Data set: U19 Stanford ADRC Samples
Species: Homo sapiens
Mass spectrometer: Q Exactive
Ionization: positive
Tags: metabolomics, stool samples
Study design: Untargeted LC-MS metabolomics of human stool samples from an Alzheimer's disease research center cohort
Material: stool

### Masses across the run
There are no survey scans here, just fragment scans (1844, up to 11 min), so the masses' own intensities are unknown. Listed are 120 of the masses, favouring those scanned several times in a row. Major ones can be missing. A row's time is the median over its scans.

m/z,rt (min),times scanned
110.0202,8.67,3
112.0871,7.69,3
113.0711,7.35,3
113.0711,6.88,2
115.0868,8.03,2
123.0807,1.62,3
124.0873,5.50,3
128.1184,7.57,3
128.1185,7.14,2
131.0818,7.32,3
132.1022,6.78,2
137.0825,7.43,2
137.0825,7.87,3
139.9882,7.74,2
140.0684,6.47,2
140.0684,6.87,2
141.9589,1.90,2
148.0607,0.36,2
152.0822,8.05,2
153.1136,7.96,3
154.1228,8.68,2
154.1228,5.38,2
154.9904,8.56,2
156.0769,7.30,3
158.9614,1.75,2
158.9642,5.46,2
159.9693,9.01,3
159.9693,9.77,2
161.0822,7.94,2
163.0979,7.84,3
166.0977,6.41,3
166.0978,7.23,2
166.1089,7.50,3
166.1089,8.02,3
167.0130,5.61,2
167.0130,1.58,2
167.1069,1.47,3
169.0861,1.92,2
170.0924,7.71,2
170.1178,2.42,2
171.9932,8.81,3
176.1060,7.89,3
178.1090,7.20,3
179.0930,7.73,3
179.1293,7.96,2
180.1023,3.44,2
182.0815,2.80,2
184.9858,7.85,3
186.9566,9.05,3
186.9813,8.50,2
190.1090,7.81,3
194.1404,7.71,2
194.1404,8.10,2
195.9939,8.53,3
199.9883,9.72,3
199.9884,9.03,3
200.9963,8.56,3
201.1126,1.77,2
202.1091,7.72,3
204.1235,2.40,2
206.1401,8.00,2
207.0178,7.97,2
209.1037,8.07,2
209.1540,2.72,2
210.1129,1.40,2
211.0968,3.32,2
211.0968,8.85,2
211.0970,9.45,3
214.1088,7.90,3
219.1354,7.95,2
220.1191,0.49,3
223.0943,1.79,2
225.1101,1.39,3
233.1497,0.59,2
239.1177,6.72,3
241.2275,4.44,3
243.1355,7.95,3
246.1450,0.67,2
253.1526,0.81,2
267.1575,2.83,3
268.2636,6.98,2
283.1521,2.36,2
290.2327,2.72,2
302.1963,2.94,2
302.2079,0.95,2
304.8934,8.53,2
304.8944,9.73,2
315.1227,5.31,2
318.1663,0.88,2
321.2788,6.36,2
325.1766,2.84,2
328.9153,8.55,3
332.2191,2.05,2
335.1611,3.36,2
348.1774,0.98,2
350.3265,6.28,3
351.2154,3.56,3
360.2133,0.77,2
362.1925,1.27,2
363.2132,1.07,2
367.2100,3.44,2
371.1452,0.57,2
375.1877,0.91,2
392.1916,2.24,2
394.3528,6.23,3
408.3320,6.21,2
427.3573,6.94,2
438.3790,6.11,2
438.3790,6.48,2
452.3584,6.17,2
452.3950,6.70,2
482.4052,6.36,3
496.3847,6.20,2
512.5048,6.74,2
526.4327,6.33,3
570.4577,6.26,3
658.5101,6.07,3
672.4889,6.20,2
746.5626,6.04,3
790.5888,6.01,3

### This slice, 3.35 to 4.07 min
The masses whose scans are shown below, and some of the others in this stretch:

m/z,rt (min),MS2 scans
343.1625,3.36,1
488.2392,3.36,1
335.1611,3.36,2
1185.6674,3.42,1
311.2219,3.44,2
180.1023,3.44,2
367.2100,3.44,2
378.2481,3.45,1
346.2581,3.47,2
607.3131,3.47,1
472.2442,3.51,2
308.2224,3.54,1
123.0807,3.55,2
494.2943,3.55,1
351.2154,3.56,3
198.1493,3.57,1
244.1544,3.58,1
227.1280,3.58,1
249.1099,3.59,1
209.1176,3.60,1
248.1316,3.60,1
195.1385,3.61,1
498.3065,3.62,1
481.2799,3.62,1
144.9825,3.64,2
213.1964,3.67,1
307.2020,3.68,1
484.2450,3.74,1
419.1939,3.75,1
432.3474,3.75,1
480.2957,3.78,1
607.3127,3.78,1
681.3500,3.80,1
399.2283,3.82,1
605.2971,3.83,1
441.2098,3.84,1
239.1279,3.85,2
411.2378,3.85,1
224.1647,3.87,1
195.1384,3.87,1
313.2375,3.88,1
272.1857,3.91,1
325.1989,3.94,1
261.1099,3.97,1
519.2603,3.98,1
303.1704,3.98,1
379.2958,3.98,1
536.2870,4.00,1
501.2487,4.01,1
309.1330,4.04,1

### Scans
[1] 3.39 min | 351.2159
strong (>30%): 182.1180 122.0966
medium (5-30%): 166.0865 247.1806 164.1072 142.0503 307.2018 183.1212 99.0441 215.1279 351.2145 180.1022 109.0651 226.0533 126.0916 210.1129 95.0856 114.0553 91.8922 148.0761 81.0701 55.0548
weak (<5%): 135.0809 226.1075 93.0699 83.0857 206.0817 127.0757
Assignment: Ion formula probably C20H31O5+. A better scan would help confirm this. Some main peaks are unassigned, so the spectrum may be mixed.

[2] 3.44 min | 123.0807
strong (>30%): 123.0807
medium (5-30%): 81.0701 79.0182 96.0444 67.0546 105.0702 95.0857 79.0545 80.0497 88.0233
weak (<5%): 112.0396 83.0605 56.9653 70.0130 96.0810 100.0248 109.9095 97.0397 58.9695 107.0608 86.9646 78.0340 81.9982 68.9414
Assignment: C8H11O+; most likely C8H10O as [M+H]+. No structure assigned.
Possible structures for C8H10O [M+H]+ (probability):
- 2-Phenylethanol, OCCc1ccccc1, p=0.12
- 4-Methylbenzyl alcohol, Cc1ccc(CO)cc1, p=0.04
- 2-Methylbenzyl alcohol, Cc1ccccc1CO, p=0.03
- 1-Phenylethanol, CC(O)c1ccccc1, p=0.03
- 3-methylbenzyl alcohol, Cc1cccc(CO)c1, p=0.03
- not listed, p=0.75
Peaks:
- 67.0546 C5H7+ loss of C3H4O
- 79.0182 C5H3O+ loss of C3H8
- 79.0545 C6H7+ loss of C2H4O
- 81.0701 C6H9+ loss of C2H2O
- 95.0857 C7H11+ loss of CO
- 105.0702 C8H9+ loss of H2O
- 123.0807 C8H11O+ precursor

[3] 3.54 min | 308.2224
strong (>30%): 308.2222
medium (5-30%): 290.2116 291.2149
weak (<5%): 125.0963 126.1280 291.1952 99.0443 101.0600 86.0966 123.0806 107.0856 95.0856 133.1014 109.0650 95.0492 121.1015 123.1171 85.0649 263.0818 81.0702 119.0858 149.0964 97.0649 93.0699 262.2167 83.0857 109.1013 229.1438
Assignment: Composition C18H30NO3+; not identified further.
Peaks:
- 81.0702 C6H9+
- 83.0857 C6H11+
- 85.0649 C5H9O+
- 86.0966 C5H12N+
- 93.0699 C7H9+
- 95.0492 C6H7O+
- 95.0856 C7H11+
- 97.0649 C6H9O+
- 99.0443 C5H7O2+
- 101.0600 C5H9O2+
- 107.0856 C8H11+
- 109.0650 C7H9O+ loss of C11H21NO2
- 109.1013 C8H13+ loss of C10H17NO3
- 119.0858 C9H11+ loss of C9H19NO3
- 121.1015 C9H13+ loss of C9H17NO3
- 123.0806 C8H11O+ loss of C10H19NO2
- 123.1171 C9H15+ loss of C9H15NO3
- 125.0963 C8H13O+ loss of C10H17NO2
- 126.1280 C8H16N+ loss of C10H14O3
- 133.1014 C10H13+ loss of C8H17NO3
- 149.0964 C10H13O+ loss of C8H17NO2
- 262.2167 C17H28NO+ loss of CH2O2
- 290.2116 C18H28NO2+ loss of H2O
- 291.1952 C18H27O3+ loss of NH3
- 308.2222 C18H30NO3+ precursor

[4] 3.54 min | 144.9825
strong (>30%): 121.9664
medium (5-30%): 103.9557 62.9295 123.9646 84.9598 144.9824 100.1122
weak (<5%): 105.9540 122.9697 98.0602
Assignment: Likely inorganic or metal-containing ion.

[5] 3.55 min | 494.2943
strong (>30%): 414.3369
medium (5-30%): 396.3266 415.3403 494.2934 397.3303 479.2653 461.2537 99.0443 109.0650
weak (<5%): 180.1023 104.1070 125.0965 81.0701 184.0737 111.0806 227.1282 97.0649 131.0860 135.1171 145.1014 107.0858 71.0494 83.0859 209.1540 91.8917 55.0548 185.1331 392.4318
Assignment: C27H44NO5S+; most likely C27H43NO5S as [M+H]+. No structure assigned.
Peaks:
- 99.0443 C5H7O2+
- 104.1070 C5H14NO+
- 109.0650 C7H9O+
- 180.1023 C10H14NO2+
- 396.3266 C27H42NO+ loss of H2O4S
- 414.3369 C27H44NO2+ loss of SO3
- 494.2934 C27H44NO5S+ precursor

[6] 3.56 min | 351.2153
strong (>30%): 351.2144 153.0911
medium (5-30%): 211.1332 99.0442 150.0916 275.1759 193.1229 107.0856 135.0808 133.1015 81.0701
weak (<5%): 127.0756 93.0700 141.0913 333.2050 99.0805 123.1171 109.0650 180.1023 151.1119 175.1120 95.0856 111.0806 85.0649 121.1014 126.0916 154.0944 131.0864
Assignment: Mass differences fit H2O to 333.2050. Small ions: 151.1119 C10H15O+, 150.0916 C9H12NO+, 141.0913 C8H13O2+, 135.0808 C9H11O+, 133.1015 C10H13+, 131.0864 C10H11+, 127.0756 C7H11O2+, 126.0916 C7H12NO+, 123.1171 C9H15+, 121.1014 C9H13+, 111.0806 C7H11O+, 109.0650 C7H9O+, 107.0856 C8H11+, 99.0805 C6H11O+, 99.0442 C5H7O2+, 95.0856 C7H11+, 93.0700 C7H9+, 85.0649 C5H9O+, 81.0701 C6H9+. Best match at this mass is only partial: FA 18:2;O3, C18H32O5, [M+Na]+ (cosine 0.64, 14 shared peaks).

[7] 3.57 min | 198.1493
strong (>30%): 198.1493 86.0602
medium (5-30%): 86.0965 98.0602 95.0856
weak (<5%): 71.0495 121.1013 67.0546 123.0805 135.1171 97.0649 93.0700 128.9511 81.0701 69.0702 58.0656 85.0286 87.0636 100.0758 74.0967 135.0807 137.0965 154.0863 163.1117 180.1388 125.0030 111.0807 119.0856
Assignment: Ion formula probably C11H20NO2+.
Peaks:
- 58.0656 C3H8N+ loss of C8H12O2
- 67.0546 C5H7+ loss of C6H13NO2
- 69.0702 C5H9+ loss of C6H11NO2
- 71.0495 C4H7O+ loss of C7H13NO
- 74.0967 C4H12N+ loss of C7H8O2
- 81.0701 C6H9+ loss of C5H11NO2
- 85.0286 C4H5O2+ loss of C7H15N
- 86.0602 C4H8NO+ loss of C7H12O
- 86.0965 C5H12N+ loss of C6H8O2
- 93.0700 C7H9+ loss of C4H11NO2
- 95.0856 C7H11+ loss of C4H9NO2
- 97.0649 C6H9O+ loss of C5H11NO
- 98.0602 C5H8NO+ loss of C6H12O
- 100.0758 C5H10NO+ loss of C6H10O
- 121.1013 C9H13+ loss of C2H7NO2
- 123.0805 C8H11O+ loss of C3H9NO
- 135.0807 C9H11O+
- 135.1171 C10H15+ loss of CH5NO2
- 137.0965 C9H13O+ loss of C2H7NO
- 154.0863 C8H12NO2+ loss of C3H8
- 163.1117 C11H15O+ loss of H2O + NH3
- 180.1388 C11H18NO+ loss of H2O
- 198.1493 C11H20NO2+ precursor

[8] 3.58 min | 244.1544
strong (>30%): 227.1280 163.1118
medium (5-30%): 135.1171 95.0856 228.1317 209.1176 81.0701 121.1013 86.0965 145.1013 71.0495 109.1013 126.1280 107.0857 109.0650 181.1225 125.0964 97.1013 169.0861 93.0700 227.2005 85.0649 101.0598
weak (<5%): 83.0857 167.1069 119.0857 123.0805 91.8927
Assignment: Composition C12H22NO4+; not identified further.
Peaks:
- 71.0495 C4H7O+ loss of C8H15NO3
- 81.0701 C6H9+ loss of C6H13NO4
- 83.0857 C6H11+ loss of C6H11NO4
- 85.0649 C5H9O+ loss of C7H13NO3
- 93.0700 C7H9+ loss of C5H13NO4
- 95.0856 C7H11+ loss of C5H11NO4
- 97.1013 C7H13+ loss of C5H9NO4
- 101.0598 C5H9O2+ loss of C7H13NO2
- 107.0857 C8H11+ loss of C4H11NO4
- 109.0650 C7H9O+ loss of C5H13NO3
- 109.1013 C8H13+ loss of C4H9NO4
- 119.0857 C9H11+
- 121.1013 C9H13+ loss of C3H9NO4
- 123.0805 C8H11O+ loss of C4H11NO3
- 125.0964 C8H13O+ loss of C4H9NO3
- 135.1171 C10H15+ loss of C2H7NO4
- 145.1013 C11H13+
- 163.1118 C11H15O+
- 167.1069 C10H15O2+ loss of C2H7NO2
- 169.0861 C9H13O3+ loss of C3H9NO
- 181.1225 C11H17O2+ loss of CH5NO2
- 209.1176 C12H17O3+ loss of H2O + NH3
- 227.1280 C12H19O4+ loss of NH3

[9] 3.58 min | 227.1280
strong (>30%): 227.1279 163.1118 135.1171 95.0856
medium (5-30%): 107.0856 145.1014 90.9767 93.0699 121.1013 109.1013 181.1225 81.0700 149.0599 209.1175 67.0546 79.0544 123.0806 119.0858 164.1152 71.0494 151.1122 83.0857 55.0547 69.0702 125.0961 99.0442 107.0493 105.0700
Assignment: Composition C12H19O4+; not identified further.
Peaks:
- 55.0547 C4H7+ loss of C8H12O4
- 67.0546 C5H7+ loss of C7H12O4
- 69.0702 C5H9+ loss of C7H10O4
- 71.0494 C4H7O+ loss of C8H12O3
- 79.0544 C6H7+ loss of C6H12O4
- 81.0700 C6H9+ loss of C6H10O4
- 83.0857 C6H11+ loss of C6H8O4
- 93.0699 C7H9+ loss of C5H10O4
- 95.0856 C7H11+ loss of C5H8O4
- 99.0442 C5H7O2+ loss of C7H12O2
- 105.0700 C8H9+ loss of C4H10O4
- 107.0493 C7H7O+ loss of C5H12O3
- 107.0856 C8H11+ loss of C4H8O4
- 109.1013 C8H13+ loss of C4H6O4
- 119.0858 C9H11+ loss of C3H8O4
- 121.1013 C9H13+ loss of C3H6O4
- 123.0806 C8H11O+ loss of C4H8O3
- 125.0961 C8H13O+ loss of C4H6O3
- 135.1171 C10H15+ loss of C2H4O4
- 145.1014 C11H13+
- 149.0599 C9H9O2+
- 151.1122 C10H15O+ loss of C2H4O3
- 163.1118 C11H15O+ loss of CH2O2 + H2O
- 181.1225 C11H17O2+ loss of CH2O2
- 209.1175 C12H17O3+ loss of H2O
- 227.1279 C12H19O4+ precursor

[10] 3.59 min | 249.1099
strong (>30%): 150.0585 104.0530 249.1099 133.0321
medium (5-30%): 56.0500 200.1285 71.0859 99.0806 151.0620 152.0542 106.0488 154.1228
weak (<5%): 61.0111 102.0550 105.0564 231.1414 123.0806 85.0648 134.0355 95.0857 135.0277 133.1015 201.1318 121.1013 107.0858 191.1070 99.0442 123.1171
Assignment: Composition C12H18NaO4+; not identified further. This ion alone may not settle the call. Some main peaks are unassigned, so the spectrum may be mixed.

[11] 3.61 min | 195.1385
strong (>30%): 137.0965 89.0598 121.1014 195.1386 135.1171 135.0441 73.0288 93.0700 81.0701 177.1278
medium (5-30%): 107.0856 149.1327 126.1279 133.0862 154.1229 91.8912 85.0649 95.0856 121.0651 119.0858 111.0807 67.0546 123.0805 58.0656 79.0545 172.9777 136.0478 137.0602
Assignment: Mass differences fit H2O to 177.1278, CH2O2 to 149.1327, C2H4O2 to 135.1171. Small ions: 154.1229 C9H16NO+, 149.1327 C11H17+, 137.0965 C9H13O+, 137.0602 C8H9O2+, 135.1171 C10H15+, 126.1279 C8H16N+, 123.0805 C8H11O+, 121.1014 C9H13+, 121.0651 C8H9O+, 119.0858 C9H11+, 111.0807 C7H11O+, 107.0856 C8H11+, 95.0856 C7H11+, 93.0700 C7H9+, 89.0598 C4H9O2+, 85.0649 C5H9O+, 81.0701 C6H9+, 79.0545 C6H7+, 73.0288 C3H5O2+, 67.0546 C5H7+, 58.0656 C3H8N+. Often a marker: 89.0598 (polyethylene glycol unit); isomers are possible.

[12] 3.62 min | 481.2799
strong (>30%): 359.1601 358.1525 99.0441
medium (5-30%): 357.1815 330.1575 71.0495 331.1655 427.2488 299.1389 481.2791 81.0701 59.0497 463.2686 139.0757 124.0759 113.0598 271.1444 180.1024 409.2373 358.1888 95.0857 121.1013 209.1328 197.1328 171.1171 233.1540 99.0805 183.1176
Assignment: Ion formula probably C26H41O8+. A better scan would help confirm this. Some main peaks are unassigned, so the spectrum may be mixed.

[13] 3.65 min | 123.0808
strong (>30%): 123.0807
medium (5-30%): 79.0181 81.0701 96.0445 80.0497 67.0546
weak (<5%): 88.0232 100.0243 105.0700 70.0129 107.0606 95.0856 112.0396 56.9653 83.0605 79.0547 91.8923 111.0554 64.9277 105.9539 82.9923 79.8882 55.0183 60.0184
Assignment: C8H11O+; most likely C8H10O as [M+H]+. No structure assigned.

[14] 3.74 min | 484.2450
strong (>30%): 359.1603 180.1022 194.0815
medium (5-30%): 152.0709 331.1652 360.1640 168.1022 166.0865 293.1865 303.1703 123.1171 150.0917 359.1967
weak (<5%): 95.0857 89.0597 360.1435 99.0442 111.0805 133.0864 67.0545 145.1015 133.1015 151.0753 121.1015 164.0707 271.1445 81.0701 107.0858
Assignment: C26H34N3O6+; most likely C26H33N3O6 as [M+H]+. No structure assigned. Class: Tetrapyrroles and derivatives.
Peaks:
- 95.0857 C7H11+
- 99.0442 C5H7O2+
- 111.0805 C7H11O+
- 123.1171 C9H15+
- 150.0917 C9H12NO+
- 152.0709 C8H10NO2+
- 166.0865 C9H12NO2+
- 168.1022 C9H14NO2+
- 180.1022 C10H14NO2+
- 194.0815 C10H12NO3+
- 293.1865 C16H25N2O3+ loss of C10H9NO3
- 303.1703 C17H23N2O3+ loss of C9H11NO3
- 331.1652 C18H23N2O4+ loss of C8H11NO2
- 359.1603 C19H23N2O5+ loss of C7H11NO
- 359.1967 C20H27N2O4+ loss of C6H7NO2
- 360.1435 C19H22NO6+ loss of C7H12N2

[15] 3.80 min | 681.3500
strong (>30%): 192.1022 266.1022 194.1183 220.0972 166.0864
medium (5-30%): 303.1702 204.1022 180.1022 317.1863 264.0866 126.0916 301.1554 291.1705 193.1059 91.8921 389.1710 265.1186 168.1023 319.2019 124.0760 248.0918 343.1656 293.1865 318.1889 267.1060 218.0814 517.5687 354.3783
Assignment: Small ions: 126.0916 C7H12NO+, 124.0760 C7H10NO+.

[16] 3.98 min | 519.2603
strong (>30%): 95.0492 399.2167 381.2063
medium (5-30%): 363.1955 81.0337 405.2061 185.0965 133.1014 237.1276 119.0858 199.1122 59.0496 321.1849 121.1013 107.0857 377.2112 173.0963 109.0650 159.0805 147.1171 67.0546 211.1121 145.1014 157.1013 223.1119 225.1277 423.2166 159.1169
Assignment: Ion formula probably C28H39O9+.
Peaks:
- 59.0496 C3H7O+
- 67.0546 C5H7+
- 81.0337 C5H5O+
- 95.0492 C6H7O+
- 107.0857 C8H11+
- 109.0650 C7H9O+
- 119.0858 C9H11+
- 121.1013 C9H13+
- 133.1014 C10H13+
- 145.1014 C11H13+
- 147.1171 C11H15+
- 157.1013 C12H13+
- 159.0805 C11H11O+
- 159.1169 C12H15+
- 173.0963 C12H13O+
- 185.0965 C13H13O+
- 199.1122 C14H15O+
- 211.1121 C15H15O+
- 223.1119 C16H15O+
- 225.1277 C16H17O+
- 237.1276 C17H17O+
- 321.1849 C22H25O2+ loss of C6H14O7
- 377.2112 C25H29O3+
- 381.2063 C24H29O4+ loss of C4H10O5
- 399.2167 C24H31O5+ loss of C4H8O4
- 405.2061 C26H29O4+
- 423.2166 C26H31O5+

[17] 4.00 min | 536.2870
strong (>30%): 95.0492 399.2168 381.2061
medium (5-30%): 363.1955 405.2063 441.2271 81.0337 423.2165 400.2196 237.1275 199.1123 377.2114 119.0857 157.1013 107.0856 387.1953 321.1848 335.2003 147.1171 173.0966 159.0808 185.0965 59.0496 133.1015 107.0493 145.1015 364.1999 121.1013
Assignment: C28H42NO9+; most likely C28H38O9 as [M+NH4]+. No structure assigned.
Peaks:
- 59.0496 C3H7O+
- 81.0337 C5H5O+
- 95.0492 C6H7O+
- 107.0493 C7H7O+
- 107.0856 C8H11+
- 119.0857 C9H11+
- 121.1013 C9H13+
- 133.1015 C10H13+
- 145.1015 C11H13+
- 147.1171 C11H15+
- 157.1013 C12H13+
- 159.0808 C11H11O+
- 173.0966 C12H13O+
- 185.0965 C13H13O+
- 199.1123 C14H15O+
- 237.1275 C17H17O+
- 377.2114 C25H29O3+
- 387.1953 C26H27O3+
- 399.2168 C24H31O5+ loss of C4H11NO4
- 405.2063 C26H29O4+
- 423.2165 C26H31O5+
- 441.2271 C26H33O6+

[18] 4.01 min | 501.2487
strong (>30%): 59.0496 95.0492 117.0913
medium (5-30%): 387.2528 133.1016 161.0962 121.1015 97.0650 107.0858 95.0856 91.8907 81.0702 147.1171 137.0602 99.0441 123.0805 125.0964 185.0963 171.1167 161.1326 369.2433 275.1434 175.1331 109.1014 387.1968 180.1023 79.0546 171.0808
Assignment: Ion formula probably C28H37O8+.
Peaks:
- 59.0496 C3H7O+
- 79.0546 C6H7+
- 81.0702 C6H9+
- 95.0492 C6H7O+
- 95.0856 C7H11+
- 97.0650 C6H9O+
- 99.0441 C5H7O2+
- 107.0858 C8H11+
- 109.1014 C8H13+
- 117.0913 C6H13O2+
- 121.1015 C9H13+
- 123.0805 C8H11O+
- 125.0964 C8H13O+
- 133.1016 C10H13+
- 137.0602 C8H9O2+
- 147.1171 C11H15+
- 161.0962 C11H13O+
- 161.1326 C12H17+
- 171.0808 C12H11O+
- 171.1167 C13H15+
- 175.1331 C9H19O3+
- 185.0963 C13H13O+
- 275.1434 C20H19O+
- 369.2433 C24H33O3+ loss of C4H4O5
- 387.1968 C26H27O3+
- 387.2528 C24H35O4+ loss of C4H2O4

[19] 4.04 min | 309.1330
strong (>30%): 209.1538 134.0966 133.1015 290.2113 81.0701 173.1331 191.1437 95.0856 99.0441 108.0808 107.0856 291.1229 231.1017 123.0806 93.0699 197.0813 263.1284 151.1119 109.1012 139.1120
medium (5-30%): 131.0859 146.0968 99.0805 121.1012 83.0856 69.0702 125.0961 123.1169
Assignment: C16H21O6+; most likely C16H20O6 as [M+H]+. No structure assigned.
Peaks:
- 69.0702 C5H9+
- 81.0701 C6H9+
- 83.0856 C6H11+
- 93.0699 C7H9+
- 95.0856 C7H11+
- 99.0441 C5H7O2+
- 99.0805 C6H11O+
- 107.0856 C8H11+
- 109.1012 C8H13+
- 121.1012 C9H13+ loss of C7H8O6
- 123.0806 C8H11O+ loss of C8H10O5
- 123.1169 C9H15+ loss of C7H6O6
- 125.0961 C8H13O+ loss of C8H8O5
- 131.0859 C10H11+ loss of C6H10O6
- 133.1015 C10H13+ loss of C6H8O6
- 139.1120 C9H15O+ loss of C7H6O5
- 151.1119 C10H15O+ loss of C6H6O5
- 173.1331 C13H17+ loss of C3H4O6
- 191.1437 C13H19O+ loss of C3H2O5
- 197.0813 C10H13O4+ loss of C6H8O2
- 209.1538 C13H21O2+ loss of C3O4
- 231.1017 C14H15O3+ loss of C2H6O3
- 263.1284 C15H19O4+ loss of CH2O2
- 291.1229 C16H19O5+ loss of H2O

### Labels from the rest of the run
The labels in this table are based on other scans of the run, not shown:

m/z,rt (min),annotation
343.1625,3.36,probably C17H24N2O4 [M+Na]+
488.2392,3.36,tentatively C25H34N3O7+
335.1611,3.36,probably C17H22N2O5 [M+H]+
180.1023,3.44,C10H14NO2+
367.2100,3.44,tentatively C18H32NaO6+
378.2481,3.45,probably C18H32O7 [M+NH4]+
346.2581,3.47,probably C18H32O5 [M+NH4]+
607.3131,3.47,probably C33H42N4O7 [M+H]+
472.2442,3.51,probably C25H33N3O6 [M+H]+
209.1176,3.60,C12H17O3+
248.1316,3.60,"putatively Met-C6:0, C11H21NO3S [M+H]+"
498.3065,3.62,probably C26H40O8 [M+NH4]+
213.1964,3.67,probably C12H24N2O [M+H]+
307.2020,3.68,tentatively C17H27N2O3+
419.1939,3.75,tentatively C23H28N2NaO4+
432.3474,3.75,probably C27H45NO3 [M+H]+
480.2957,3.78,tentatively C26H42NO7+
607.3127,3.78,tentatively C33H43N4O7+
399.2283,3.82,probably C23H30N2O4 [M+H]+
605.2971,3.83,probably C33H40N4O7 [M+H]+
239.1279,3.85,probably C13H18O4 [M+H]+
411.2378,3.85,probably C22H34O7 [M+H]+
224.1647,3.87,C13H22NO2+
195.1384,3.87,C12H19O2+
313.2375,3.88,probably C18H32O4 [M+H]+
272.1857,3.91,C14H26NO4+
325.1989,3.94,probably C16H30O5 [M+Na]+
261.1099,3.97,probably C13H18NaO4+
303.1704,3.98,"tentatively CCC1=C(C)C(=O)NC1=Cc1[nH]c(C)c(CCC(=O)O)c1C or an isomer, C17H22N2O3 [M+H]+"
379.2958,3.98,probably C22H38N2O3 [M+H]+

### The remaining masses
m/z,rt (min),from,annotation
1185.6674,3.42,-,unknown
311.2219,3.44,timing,probably [M+H-H2O]+ of the molecule that gives 346.2581 (C18H32O5)
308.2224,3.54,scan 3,C18H30NO3+
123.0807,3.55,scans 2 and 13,probably C8H10O [M+H]+
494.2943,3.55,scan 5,probably C27H43NO5S [M+H]+
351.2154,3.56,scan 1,tentatively C20H31O5+ (the spectrum may be mixed)
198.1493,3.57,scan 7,tentatively C11H20NO2+
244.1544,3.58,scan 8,C12H22NO4+
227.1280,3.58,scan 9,C12H19O4+
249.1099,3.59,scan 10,probably C12H18NaO4+ (the spectrum may be mixed)
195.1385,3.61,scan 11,unknown
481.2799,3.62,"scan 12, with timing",probably [M+H]+ of the molecule that gives 498.3065 (C26H40O8)
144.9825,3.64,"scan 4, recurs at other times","probably an inorganic or metal-containing ion (perhaps background, or a peak's tail)"
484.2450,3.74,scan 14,probably C26H33N3O6 [M+H]+
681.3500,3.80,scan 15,unknown
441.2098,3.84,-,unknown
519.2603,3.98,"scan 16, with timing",probably [M+H]+ of the molecule that gives 536.2870 (C28H38O9)
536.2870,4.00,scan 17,probably C28H38O9 [M+NH4]+
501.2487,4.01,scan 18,tentatively C28H37O8+
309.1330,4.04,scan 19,probably C16H20O6 [M+H]+

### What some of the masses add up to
- At 3.47 min, 2 masses probably come from one molecule, C18H32O5: 346.2581 [M+NH4]+ and 311.2219 [M+H-H2O]+.
- At 3.62 min, 2 masses probably come from one molecule, C26H40O8: 498.3065 [M+NH4]+ and 481.2799 [M+H]+.
- At 4.00 min, 2 masses probably come from one molecule, C28H38O9: 536.2870 [M+NH4]+ and 519.2603 [M+H]+.